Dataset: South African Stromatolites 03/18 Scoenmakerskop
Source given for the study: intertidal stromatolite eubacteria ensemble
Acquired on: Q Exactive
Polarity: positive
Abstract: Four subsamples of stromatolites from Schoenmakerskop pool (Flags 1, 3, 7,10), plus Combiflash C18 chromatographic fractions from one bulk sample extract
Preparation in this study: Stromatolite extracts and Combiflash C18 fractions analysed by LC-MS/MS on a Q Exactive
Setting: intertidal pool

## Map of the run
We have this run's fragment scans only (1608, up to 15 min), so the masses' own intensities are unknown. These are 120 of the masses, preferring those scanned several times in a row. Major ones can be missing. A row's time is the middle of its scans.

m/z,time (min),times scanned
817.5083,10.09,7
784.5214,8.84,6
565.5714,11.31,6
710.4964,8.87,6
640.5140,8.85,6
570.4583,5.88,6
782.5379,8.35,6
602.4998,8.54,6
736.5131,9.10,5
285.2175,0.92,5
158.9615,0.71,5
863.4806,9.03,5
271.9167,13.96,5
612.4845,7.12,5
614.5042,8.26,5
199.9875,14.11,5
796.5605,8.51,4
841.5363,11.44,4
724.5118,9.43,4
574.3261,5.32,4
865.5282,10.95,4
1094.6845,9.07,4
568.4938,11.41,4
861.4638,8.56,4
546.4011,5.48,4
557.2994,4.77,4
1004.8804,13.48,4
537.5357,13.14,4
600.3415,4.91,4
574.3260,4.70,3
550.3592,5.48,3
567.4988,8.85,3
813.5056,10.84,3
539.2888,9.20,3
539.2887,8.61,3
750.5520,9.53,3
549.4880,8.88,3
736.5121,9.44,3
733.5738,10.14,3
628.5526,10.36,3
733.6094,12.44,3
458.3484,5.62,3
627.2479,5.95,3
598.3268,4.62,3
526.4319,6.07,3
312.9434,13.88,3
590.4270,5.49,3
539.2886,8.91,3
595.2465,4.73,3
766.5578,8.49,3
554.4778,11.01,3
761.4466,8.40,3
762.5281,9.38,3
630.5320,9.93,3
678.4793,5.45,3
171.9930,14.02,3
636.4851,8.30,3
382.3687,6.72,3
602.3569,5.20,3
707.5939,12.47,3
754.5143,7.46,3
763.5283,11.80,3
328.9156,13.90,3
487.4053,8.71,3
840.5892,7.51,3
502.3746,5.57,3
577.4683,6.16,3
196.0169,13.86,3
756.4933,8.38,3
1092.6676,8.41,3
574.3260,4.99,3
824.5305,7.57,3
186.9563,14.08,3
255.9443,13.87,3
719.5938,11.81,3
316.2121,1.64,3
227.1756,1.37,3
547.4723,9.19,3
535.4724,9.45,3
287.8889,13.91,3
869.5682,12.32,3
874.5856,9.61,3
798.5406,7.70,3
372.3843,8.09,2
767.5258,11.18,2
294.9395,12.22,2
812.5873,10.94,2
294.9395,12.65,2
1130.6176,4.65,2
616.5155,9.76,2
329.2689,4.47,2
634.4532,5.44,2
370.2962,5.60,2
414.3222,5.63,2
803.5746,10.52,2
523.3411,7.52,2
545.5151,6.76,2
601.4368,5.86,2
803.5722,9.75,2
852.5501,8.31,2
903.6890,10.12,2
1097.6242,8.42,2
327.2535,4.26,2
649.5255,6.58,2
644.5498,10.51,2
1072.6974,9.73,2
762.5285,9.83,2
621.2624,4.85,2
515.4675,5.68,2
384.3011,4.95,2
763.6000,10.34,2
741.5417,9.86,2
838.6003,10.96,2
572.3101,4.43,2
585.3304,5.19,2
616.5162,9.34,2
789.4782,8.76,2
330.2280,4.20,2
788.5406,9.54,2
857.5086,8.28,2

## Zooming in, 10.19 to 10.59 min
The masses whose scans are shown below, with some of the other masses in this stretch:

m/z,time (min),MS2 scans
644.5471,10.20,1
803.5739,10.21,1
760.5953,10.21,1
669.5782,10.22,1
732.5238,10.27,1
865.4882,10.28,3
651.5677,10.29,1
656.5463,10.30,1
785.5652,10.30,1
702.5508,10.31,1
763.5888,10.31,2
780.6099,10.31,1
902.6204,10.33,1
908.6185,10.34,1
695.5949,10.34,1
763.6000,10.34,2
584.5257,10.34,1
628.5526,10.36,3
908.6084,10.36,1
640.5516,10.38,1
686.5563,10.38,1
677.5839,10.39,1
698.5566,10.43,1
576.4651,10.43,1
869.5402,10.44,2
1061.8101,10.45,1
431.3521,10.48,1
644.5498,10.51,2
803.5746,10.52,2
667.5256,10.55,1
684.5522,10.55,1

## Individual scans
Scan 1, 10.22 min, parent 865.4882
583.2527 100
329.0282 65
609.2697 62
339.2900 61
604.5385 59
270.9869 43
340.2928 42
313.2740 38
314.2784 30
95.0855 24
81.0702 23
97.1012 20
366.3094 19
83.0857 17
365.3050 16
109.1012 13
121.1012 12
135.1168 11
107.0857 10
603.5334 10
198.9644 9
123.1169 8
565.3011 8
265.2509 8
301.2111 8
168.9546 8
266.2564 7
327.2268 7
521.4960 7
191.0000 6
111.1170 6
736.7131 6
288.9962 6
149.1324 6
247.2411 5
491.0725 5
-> Small ions: 149.1324 C11H17+, 135.1168 C10H15+, 123.1169 C9H15+, 121.1012 C9H13+, 111.1170 C8H15+, 109.1012 C8H13+, 107.0857 C8H11+, 97.1012 C7H13+, 95.0855 C7H11+, 83.0857 C6H11+, 81.0702 C6H9+.

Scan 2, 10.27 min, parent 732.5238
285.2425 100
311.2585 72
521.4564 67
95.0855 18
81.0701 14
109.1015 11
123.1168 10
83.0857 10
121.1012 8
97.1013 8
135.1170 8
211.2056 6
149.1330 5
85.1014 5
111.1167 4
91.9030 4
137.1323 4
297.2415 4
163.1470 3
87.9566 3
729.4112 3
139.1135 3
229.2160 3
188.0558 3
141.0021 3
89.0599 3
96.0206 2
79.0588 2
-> Small ions: 149.1330 C11H17+, 135.1170 C10H15+, 123.1168 C9H15+, 121.1012 C9H13+, 109.1015 C8H13+, 97.1013 C7H13+, 95.0855 C7H11+, 85.1014 C6H13+, 83.0857 C6H11+, 81.0701 C6H9+. Tentative formulas, best first: C39H74NO11+, score 0.14.

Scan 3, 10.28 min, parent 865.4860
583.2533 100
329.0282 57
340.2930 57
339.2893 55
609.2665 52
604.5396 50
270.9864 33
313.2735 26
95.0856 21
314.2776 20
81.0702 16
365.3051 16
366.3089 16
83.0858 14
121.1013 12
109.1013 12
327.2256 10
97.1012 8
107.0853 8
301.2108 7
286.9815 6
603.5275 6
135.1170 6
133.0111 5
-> Small ions: 135.1170 C10H15+, 121.1013 C9H13+, 109.1013 C8H13+, 107.0853 C8H11+, 97.1012 C7H13+, 95.0856 C7H11+, 83.0858 C6H11+, 81.0702 C6H9+.

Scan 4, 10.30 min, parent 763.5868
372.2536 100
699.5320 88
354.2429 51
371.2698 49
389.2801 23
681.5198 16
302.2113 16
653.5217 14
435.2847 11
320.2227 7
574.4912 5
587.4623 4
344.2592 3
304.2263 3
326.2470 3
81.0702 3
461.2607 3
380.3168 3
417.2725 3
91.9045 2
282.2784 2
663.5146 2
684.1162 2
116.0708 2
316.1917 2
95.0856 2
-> Tentative composition C44H79N2O8+. A better scan would help confirm this. Estimated probability 0.67.
Peak assignments:
m/z 699.5320 C42H71N2O6+
m/z 681.5198 C42H69N2O5+
m/z 653.5217 C38H71NO7+•
m/z 587.4623 C32H63N2O7+
m/z 435.2847 C24H39N2O5+
m/z 389.2801 C23H37N2O3+
m/z 372.2536 C23H34NO3+
m/z 371.2698 C23H35N2O2+
m/z 354.2429 C23H32NO2+
m/z 320.2227 C19H30NO3+
m/z 302.2113 C19H28NO2+

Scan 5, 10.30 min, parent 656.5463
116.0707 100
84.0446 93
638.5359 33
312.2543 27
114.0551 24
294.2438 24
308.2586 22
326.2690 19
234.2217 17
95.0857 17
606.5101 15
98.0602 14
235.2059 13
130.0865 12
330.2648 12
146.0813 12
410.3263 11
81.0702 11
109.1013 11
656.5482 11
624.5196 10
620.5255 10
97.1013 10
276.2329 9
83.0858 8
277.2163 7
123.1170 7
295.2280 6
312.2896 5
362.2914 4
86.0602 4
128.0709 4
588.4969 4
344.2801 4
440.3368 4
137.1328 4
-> Likely formula C38H73NO7 ([M+H]+, ion C38H74NO7+). Estimated probability 0.81.
Peak assignments:
m/z 656.5482 precursor
m/z 638.5359 C38H72NO6+
m/z 624.5196 C37H70NO6+
m/z 620.5255 C38H70NO5+
m/z 606.5101 C37H68NO5+
m/z 410.3263 C24H44NO4+
m/z 362.2914 C19H40NO5+
m/z 330.2648 C18H36NO4+
m/z 326.2690 C19H36NO3+
m/z 312.2896 C19H38NO2+
m/z 312.2543 C18H34NO3+
m/z 308.2586 C19H34NO2+
m/z 295.2280 C18H31O3+
m/z 294.2438 C18H32NO2+
m/z 277.2163 C18H29O2+
m/z 276.2329 C18H30NO+
m/z 235.2059 C16H27O+
m/z 234.2217 C16H28N+
m/z 146.0813 C6H12NO3+
m/z 130.0865 C6H12NO2+
m/z 128.0709 C6H10NO2+
m/z 123.1170 C9H15+
m/z 116.0707 C5H10NO2+
m/z 114.0551 C5H8NO2+
m/z 109.1013 C8H13+
m/z 98.0602 C5H8NO+
m/z 97.1013 C7H13+
m/z 95.0857 C7H11+
m/z 86.0602 C4H8NO+
m/z 84.0446 C4H6NO+
m/z 83.0858 C6H11+
m/z 81.0702 C6H9+

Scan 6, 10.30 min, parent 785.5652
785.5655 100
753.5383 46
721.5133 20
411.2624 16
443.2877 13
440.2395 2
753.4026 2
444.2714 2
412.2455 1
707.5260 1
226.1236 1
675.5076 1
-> Tentative composition C44H78N2NaO8+. This ion alone may not settle the call. Estimated probability 0.70.
Peak assignments:
m/z 785.5655 precursor
m/z 753.5383 C43H74N2NaO7+
m/z 443.2877 C24H40N2NaO4+
m/z 411.2624 C23H36N2NaO3+

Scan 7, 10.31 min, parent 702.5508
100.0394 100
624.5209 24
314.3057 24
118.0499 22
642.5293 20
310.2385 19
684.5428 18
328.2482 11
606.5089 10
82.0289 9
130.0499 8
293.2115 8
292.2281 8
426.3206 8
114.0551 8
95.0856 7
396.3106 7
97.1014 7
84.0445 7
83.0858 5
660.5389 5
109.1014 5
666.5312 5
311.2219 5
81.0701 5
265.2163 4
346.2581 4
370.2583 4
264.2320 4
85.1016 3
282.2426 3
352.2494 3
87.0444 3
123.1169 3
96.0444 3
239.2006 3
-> Likely formula C39H75NO9 ([M+H]+, ion C39H76NO9+). Estimated probability 0.88.
Peak assignments:
m/z 684.5428 C39H74NO8+
m/z 666.5312 C39H72NO7+
m/z 660.5389 C37H74NO8+
m/z 642.5293 C37H72NO7+
m/z 624.5209 C37H70NO6+
m/z 606.5089 C37H68NO5+
m/z 426.3206 C24H44NO5+
m/z 396.3106 C23H42NO4+
m/z 370.2583 C20H36NO5+
m/z 346.2581 C18H36NO5+
m/z 328.2482 C18H34NO4+
m/z 314.3057 C19H40NO2+
m/z 311.2219 C18H31O4+
m/z 310.2385 C18H32NO3+
m/z 293.2115 C18H29O3+
m/z 292.2281 C18H30NO2+
m/z 265.2163 C17H29O2+
m/z 130.0499 C5H8NO3+
m/z 118.0499 C4H8NO3+
m/z 114.0551 C5H8NO2+
m/z 109.1014 C8H13+
m/z 100.0394 C4H6NO2+
m/z 97.1014 C7H13+
m/z 95.0856 C7H11+
m/z 84.0445 C4H6NO+
m/z 83.0858 C6H11+
m/z 82.0289 C4H4NO+
m/z 81.0701 C6H9+

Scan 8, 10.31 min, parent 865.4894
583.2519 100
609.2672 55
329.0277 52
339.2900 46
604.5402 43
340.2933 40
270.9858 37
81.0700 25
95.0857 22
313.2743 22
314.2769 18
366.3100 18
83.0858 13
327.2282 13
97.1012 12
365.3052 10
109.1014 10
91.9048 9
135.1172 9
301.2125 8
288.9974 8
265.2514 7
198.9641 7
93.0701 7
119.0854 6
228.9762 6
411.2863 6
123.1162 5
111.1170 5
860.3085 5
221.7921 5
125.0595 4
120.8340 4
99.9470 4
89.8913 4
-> Small ions: 135.1172 C10H15+, 119.0854 C9H11+, 111.1170 C8H15+, 109.1014 C8H13+, 97.1012 C7H13+, 95.0857 C7H11+, 93.0701 C7H9+, 83.0858 C6H11+, 81.0700 C6H9+.

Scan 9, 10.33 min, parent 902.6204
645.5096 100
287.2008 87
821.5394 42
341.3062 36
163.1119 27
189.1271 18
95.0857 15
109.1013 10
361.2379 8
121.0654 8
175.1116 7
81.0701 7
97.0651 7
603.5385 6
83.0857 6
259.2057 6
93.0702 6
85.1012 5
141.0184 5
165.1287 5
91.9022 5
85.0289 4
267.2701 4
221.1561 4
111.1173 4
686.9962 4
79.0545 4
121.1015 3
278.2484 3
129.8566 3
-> Tentative composition C48H88NO14+. Estimated probability 0.58.
Ranked candidates for C48H84O14 [M+NH4]+:
Alborixin, CCC1OC(C2(C)CC(C)C(O)(C3(C)CCC(C(O)C4(O)OC(CC5(O)OC(C(C)C(O)CC6OC(C(C)C(=O)O)C(C)CC6C)CCC5C)C(C)CC4C)O3)O2)CCC1(C)O (38%)
CCC1OC(C2(C)CC(C)C(O)(C3(C)CCC(C(OC)C4(O)OC(CC5(O)OC(C(C)C(O)CC6CCC(C)C(C(C)C(=O)O)O6)CCC5C)C(C)CC4C)O3)O2)CCC1(C)O (5%)
other (57%)
Peak assignments:
m/z 821.5394 C46H77O12+
m/z 645.5096 C40H69O6+
m/z 361.2379 C22H33O4+
m/z 341.3062 C21H41O3+
m/z 287.2008 C19H27O2+
m/z 259.2057 C18H27O+
m/z 189.1271 C13H17O+
m/z 175.1116 C12H15O+
m/z 163.1119 C11H15O+
m/z 141.0184 C6H5O4+
m/z 121.0654 C8H9O+
m/z 111.1173 C8H15+
m/z 109.1013 C8H13+
m/z 97.0651 C6H9O+
m/z 95.0857 C7H11+
m/z 93.0702 C7H9+
m/z 85.1012 C6H13+
m/z 85.0289 C4H5O2+
m/z 83.0857 C6H11+
m/z 81.0701 C6H9+

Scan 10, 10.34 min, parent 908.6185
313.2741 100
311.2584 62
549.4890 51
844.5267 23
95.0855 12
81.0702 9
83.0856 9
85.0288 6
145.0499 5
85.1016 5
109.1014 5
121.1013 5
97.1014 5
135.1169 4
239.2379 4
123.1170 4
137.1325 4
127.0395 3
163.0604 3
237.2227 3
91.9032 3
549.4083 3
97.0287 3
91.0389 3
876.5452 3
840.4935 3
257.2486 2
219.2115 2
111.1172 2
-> Small ions: 145.0499 C6H9O4+, 109.1014 C8H13+, 95.0855 C7H11+, 85.1016 C6H13+, 85.0288 C4H5O2+, 83.0856 C6H11+, 81.0702 C6H9+.

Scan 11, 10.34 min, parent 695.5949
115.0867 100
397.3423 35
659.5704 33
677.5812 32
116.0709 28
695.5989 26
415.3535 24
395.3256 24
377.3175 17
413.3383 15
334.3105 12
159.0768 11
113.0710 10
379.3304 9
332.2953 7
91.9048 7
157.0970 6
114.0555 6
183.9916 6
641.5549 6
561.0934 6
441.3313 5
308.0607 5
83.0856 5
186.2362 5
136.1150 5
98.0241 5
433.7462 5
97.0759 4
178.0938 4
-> Tentative composition C41H79N2O6+. This ion alone may not settle the call. Estimated probability 0.79.
Peak assignments:
m/z 695.5989 precursor
m/z 677.5812 C41H77N2O5+
m/z 659.5704 C41H75N2O4+
m/z 441.3313 C24H45N2O5+
m/z 415.3535 C23H47N2O4+
m/z 413.3383 C23H45N2O4+
m/z 397.3423 C23H45N2O3+
m/z 377.3175 C23H41N2O2+
m/z 334.3105 C22H40NO+
m/z 332.2953 C22H38NO+
m/z 159.0768 C6H11N2O3+
m/z 157.0970 C7H13N2O2+
m/z 116.0709 C5H10NO2+
m/z 115.0867 C5H11N2O+
m/z 114.0555 C5H8NO2+
m/z 113.0710 C5H9N2O+
m/z 98.0241 C4H4NO2+
m/z 97.0759 C5H9N2+
m/z 83.0856 C6H11+

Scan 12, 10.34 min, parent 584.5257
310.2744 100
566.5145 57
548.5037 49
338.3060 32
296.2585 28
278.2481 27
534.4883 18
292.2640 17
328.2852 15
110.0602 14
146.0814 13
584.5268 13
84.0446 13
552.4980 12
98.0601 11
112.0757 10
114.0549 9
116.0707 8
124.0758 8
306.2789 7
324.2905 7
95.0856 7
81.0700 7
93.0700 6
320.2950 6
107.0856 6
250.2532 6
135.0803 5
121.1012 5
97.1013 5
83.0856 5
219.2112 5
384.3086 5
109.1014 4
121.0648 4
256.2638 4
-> Probably Cer 35:1;O4, C35H69NO5, as [M+H]+. Estimated probability 0.83.
Peak assignments:
m/z 584.5268 precursor
m/z 566.5145 C35H68NO4+
m/z 552.4980 C34H66NO4+
m/z 548.5037 C35H66NO3+
m/z 534.4883 C34H64NO3+
m/z 338.3060 C21H40NO2+
m/z 328.2852 C19H38NO3+
m/z 324.2905 C20H38NO2+
m/z 320.2950 C21H38NO+
m/z 310.2744 C19H36NO2+
m/z 306.2789 C20H36NO+
m/z 296.2585 C18H34NO2+
m/z 292.2640 C19H34NO+
m/z 278.2481 C18H32NO+
m/z 256.2638 C16H34NO+
m/z 250.2532 C17H32N+
m/z 219.2112 C16H27+
m/z 146.0814 C6H12NO3+
m/z 135.0803 C9H11O+
m/z 124.0758 C7H10NO+
m/z 121.1012 C9H13+
m/z 121.0648 C8H9O+
m/z 116.0707 C5H10NO2+
m/z 114.0549 C5H8NO2+
m/z 112.0757 C6H10NO+
m/z 110.0602 C6H8NO+
m/z 109.1014 C8H13+
m/z 107.0856 C8H11+
m/z 98.0601 C5H8NO+
m/z 97.1013 C7H13+
m/z 95.0856 C7H11+
m/z 93.0700 C7H9+
m/z 84.0446 C4H6NO+
m/z 83.0856 C6H11+
m/z 81.0700 C6H9+

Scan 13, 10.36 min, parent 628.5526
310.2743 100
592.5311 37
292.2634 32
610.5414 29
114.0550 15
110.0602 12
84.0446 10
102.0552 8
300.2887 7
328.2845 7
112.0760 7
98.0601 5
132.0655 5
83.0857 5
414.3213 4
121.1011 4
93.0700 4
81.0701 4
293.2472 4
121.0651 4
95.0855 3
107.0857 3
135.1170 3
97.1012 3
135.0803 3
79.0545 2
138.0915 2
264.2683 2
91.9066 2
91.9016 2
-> A weak lead: Cer 37:1;O5, C37H73NO6, [M+H]+. Estimated probability 0.78.
Peak assignments:
m/z 610.5414 C37H72NO5+
m/z 592.5311 C37H70NO4+
m/z 414.3213 C23H44NO5+
m/z 328.2845 C19H38NO3+
m/z 310.2743 C19H36NO2+
m/z 292.2634 C19H34NO+
m/z 132.0655 C5H10NO3+
m/z 121.1011 C9H13+
m/z 114.0550 C5H8NO2+
m/z 112.0760 C6H10NO+
m/z 110.0602 C6H8NO+
m/z 102.0552 C4H8NO2+
m/z 98.0601 C5H8NO+
m/z 84.0446 C4H6NO+
m/z 83.0857 C6H11+

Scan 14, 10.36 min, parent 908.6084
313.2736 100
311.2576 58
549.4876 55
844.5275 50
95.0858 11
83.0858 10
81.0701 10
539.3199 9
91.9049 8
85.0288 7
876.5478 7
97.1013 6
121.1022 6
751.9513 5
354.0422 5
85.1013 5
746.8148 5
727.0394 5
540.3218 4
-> Small ions: 97.1013 C7H13+, 95.0858 C7H11+, 85.0288 C4H5O2+, 83.0858 C6H11+, 81.0701 C6H9+.

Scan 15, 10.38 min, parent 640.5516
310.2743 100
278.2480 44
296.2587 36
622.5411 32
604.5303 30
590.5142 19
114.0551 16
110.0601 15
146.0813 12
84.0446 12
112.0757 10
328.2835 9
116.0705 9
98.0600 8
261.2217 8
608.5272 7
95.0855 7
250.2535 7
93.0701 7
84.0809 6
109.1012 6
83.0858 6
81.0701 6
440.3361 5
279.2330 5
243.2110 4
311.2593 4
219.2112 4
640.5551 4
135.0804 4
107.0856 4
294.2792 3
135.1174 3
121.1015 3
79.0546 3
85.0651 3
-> Ion formula C38H74NO6+; adduct and structure open. Estimated probability 0.98.
Peak assignments:
m/z 640.5551 precursor
m/z 622.5411 C38H72NO5+
m/z 608.5272 C37H70NO5+
m/z 604.5303 C38H70NO4+
m/z 590.5142 C37H68NO4+
m/z 440.3361 C25H46NO5+
m/z 311.2593 C19H35O3+
m/z 310.2743 C19H36NO2+
m/z 296.2587 C18H34NO2+
m/z 279.2330 C18H31O2+
m/z 278.2480 C18H32NO+
m/z 261.2217 C18H29O+
m/z 250.2535 C17H32N+
m/z 243.2110 C18H27+
m/z 219.2112 C16H27+
m/z 146.0813 C6H12NO3+
m/z 116.0705 C5H10NO2+
m/z 114.0551 C5H8NO2+
m/z 112.0757 C6H10NO+
m/z 110.0601 C6H8NO+
m/z 109.1012 C8H13+
m/z 98.0600 C5H8NO+
m/z 95.0855 C7H11+
m/z 93.0701 C7H9+
m/z 84.0809 C5H10N+
m/z 84.0446 C4H6NO+
m/z 83.0858 C6H11+
m/z 81.0701 C6H9+

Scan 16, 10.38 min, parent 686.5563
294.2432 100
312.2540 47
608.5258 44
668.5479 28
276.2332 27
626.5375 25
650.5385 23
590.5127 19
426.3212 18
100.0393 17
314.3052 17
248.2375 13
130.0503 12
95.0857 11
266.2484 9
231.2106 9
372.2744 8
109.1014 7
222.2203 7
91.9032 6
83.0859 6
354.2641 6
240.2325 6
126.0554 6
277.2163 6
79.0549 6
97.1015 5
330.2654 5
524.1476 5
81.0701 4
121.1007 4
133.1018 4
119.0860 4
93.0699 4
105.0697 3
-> Likely formula C39H75NO8 ([M+H]+, ion C39H76NO8+). Estimated probability 0.74.
Peak assignments:
m/z 668.5479 C39H74NO7+
m/z 650.5385 C39H72NO6+
m/z 626.5375 C37H72NO6+
m/z 608.5258 C37H70NO5+
m/z 426.3212 C24H44NO5+
m/z 372.2744 C20H38NO5+
m/z 354.2641 C20H36NO4+
m/z 330.2654 C18H36NO4+
m/z 314.3052 C19H40NO2+
m/z 312.2540 C18H34NO3+
m/z 294.2432 C18H32NO2+
m/z 277.2163 C18H29O2+
m/z 276.2332 C18H30NO+
m/z 266.2484 C17H32NO+
m/z 248.2375 C17H30N+
m/z 240.2325 C15H30NO+
m/z 231.2106 C17H27+
m/z 133.1018 C10H13+
m/z 130.0503 C5H8NO3+
m/z 126.0554 C6H8NO2+
m/z 121.1007 C9H13+
m/z 109.1014 C8H13+
m/z 100.0393 C4H6NO2+
m/z 97.1015 C7H13+
m/z 95.0857 C7H11+
m/z 83.0859 C6H11+
m/z 81.0701 C6H9+
m/z 79.0549 C6H7+

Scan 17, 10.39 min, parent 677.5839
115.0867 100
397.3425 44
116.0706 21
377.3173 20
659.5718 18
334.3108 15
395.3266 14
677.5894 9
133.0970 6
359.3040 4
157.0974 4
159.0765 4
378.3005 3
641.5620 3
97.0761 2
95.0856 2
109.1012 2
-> Ion formula C41H77N2O5+; adduct and structure open. Estimated probability 0.97. Likely class: Carboxylic acids and derivatives.
Peak assignments:
m/z 677.5894 precursor
m/z 659.5718 C41H75N2O4+
m/z 397.3425 C23H45N2O3+
m/z 395.3266 C23H43N2O3+
m/z 377.3173 C23H41N2O2+
m/z 334.3108 C22H40NO+
m/z 133.0970 C5H13N2O2+
m/z 116.0706 C5H10NO2+
m/z 115.0867 C5H11N2O+

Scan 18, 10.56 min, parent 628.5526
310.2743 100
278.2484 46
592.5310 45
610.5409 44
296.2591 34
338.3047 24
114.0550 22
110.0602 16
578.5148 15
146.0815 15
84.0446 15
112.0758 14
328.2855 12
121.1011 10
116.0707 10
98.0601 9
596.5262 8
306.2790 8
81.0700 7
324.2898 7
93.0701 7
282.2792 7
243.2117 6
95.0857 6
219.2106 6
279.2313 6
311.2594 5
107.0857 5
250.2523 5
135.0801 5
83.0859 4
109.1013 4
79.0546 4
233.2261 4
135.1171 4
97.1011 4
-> Ion formula C37H74NO6+; adduct and structure open. Estimated probability 0.99.
Peak assignments:
m/z 610.5409 C37H72NO5+
m/z 596.5262 C36H70NO5+
m/z 592.5310 C37H70NO4+
m/z 578.5148 C36H68NO4+
m/z 338.3047 C21H40NO2+
m/z 328.2855 C19H38NO3+
m/z 324.2898 C20H38NO2+
m/z 311.2594 C19H35O3+
m/z 310.2743 C19H36NO2+
m/z 306.2790 C20H36NO+
m/z 296.2591 C18H34NO2+
m/z 282.2792 C18H36NO+
m/z 279.2313 C18H31O2+
m/z 278.2484 C18H32NO+
m/z 250.2523 C17H32N+
m/z 243.2117 C18H27+
m/z 219.2106 C16H27+
m/z 146.0815 C6H12NO3+
m/z 135.0801 C9H11O+
m/z 121.1011 C9H13+
m/z 116.0707 C5H10NO2+
m/z 114.0550 C5H8NO2+
m/z 112.0758 C6H10NO+
m/z 110.0602 C6H8NO+
m/z 109.1013 C8H13+
m/z 107.0857 C8H11+
m/z 98.0601 C5H8NO+
m/z 95.0857 C7H11+
m/z 93.0701 C7H9+
m/z 84.0446 C4H6NO+
m/z 83.0859 C6H11+
m/z 81.0700 C6H9+
m/z 79.0546 C6H7+

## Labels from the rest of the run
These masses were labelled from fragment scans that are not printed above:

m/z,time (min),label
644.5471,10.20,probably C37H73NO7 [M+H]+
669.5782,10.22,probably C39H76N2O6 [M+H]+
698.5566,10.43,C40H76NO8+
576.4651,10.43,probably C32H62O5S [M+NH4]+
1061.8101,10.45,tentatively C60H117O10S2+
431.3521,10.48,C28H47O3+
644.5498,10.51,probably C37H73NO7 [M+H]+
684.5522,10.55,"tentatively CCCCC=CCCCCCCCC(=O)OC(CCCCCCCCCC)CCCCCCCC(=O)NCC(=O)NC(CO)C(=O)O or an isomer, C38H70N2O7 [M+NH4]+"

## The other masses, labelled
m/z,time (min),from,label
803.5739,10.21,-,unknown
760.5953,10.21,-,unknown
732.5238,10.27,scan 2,unknown
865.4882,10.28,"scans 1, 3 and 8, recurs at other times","unknown (perhaps background, or a peak's tail)"
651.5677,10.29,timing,probably [M+H-H2O]+ of the molecule that gives 669.5782 (C39H76N2O6)
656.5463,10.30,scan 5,probably C38H73NO7 [M+H]+
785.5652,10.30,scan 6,tentatively C44H78N2NaO8+
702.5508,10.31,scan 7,probably C39H75NO9 [M+H]+
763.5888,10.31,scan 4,tentatively C44H79N2O8+
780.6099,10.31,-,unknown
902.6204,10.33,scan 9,tentatively C48H88NO14+
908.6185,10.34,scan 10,unknown
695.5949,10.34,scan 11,tentatively C41H79N2O6+
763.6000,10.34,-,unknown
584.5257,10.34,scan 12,"likely Cer 35:1;O4, C35H69NO5 [M+H]+"
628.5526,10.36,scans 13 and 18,"tentatively Cer 37:1;O5, C37H73NO6 [M+H]+"
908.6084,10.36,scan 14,unknown
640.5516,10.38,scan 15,C38H74NO6+
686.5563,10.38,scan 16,probably C39H75NO8 [M+H]+
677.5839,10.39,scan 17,C41H77N2O5+
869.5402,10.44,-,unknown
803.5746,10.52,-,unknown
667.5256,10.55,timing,probably [M+H]+ of the molecule that gives 684.5522 (C38H70N2O7)

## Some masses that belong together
- At 10.22 min, 2 masses probably come from one molecule, C39H76N2O6: 669.5782 [M+H]+ and 651.5677 [M+H-H2O]+.
- At 10.55 min, 2 masses probably come from one molecule, tentatively CCCCC=CCCCCCCCC(=O)OC(CCCCCCCCCC)CCCCCCCC(=O)NCC(=O)NC(CO)C(=O)O or an isomer (C38H70N2O7): 684.5522 [M+NH4]+ and 667.5256 [M+H]+.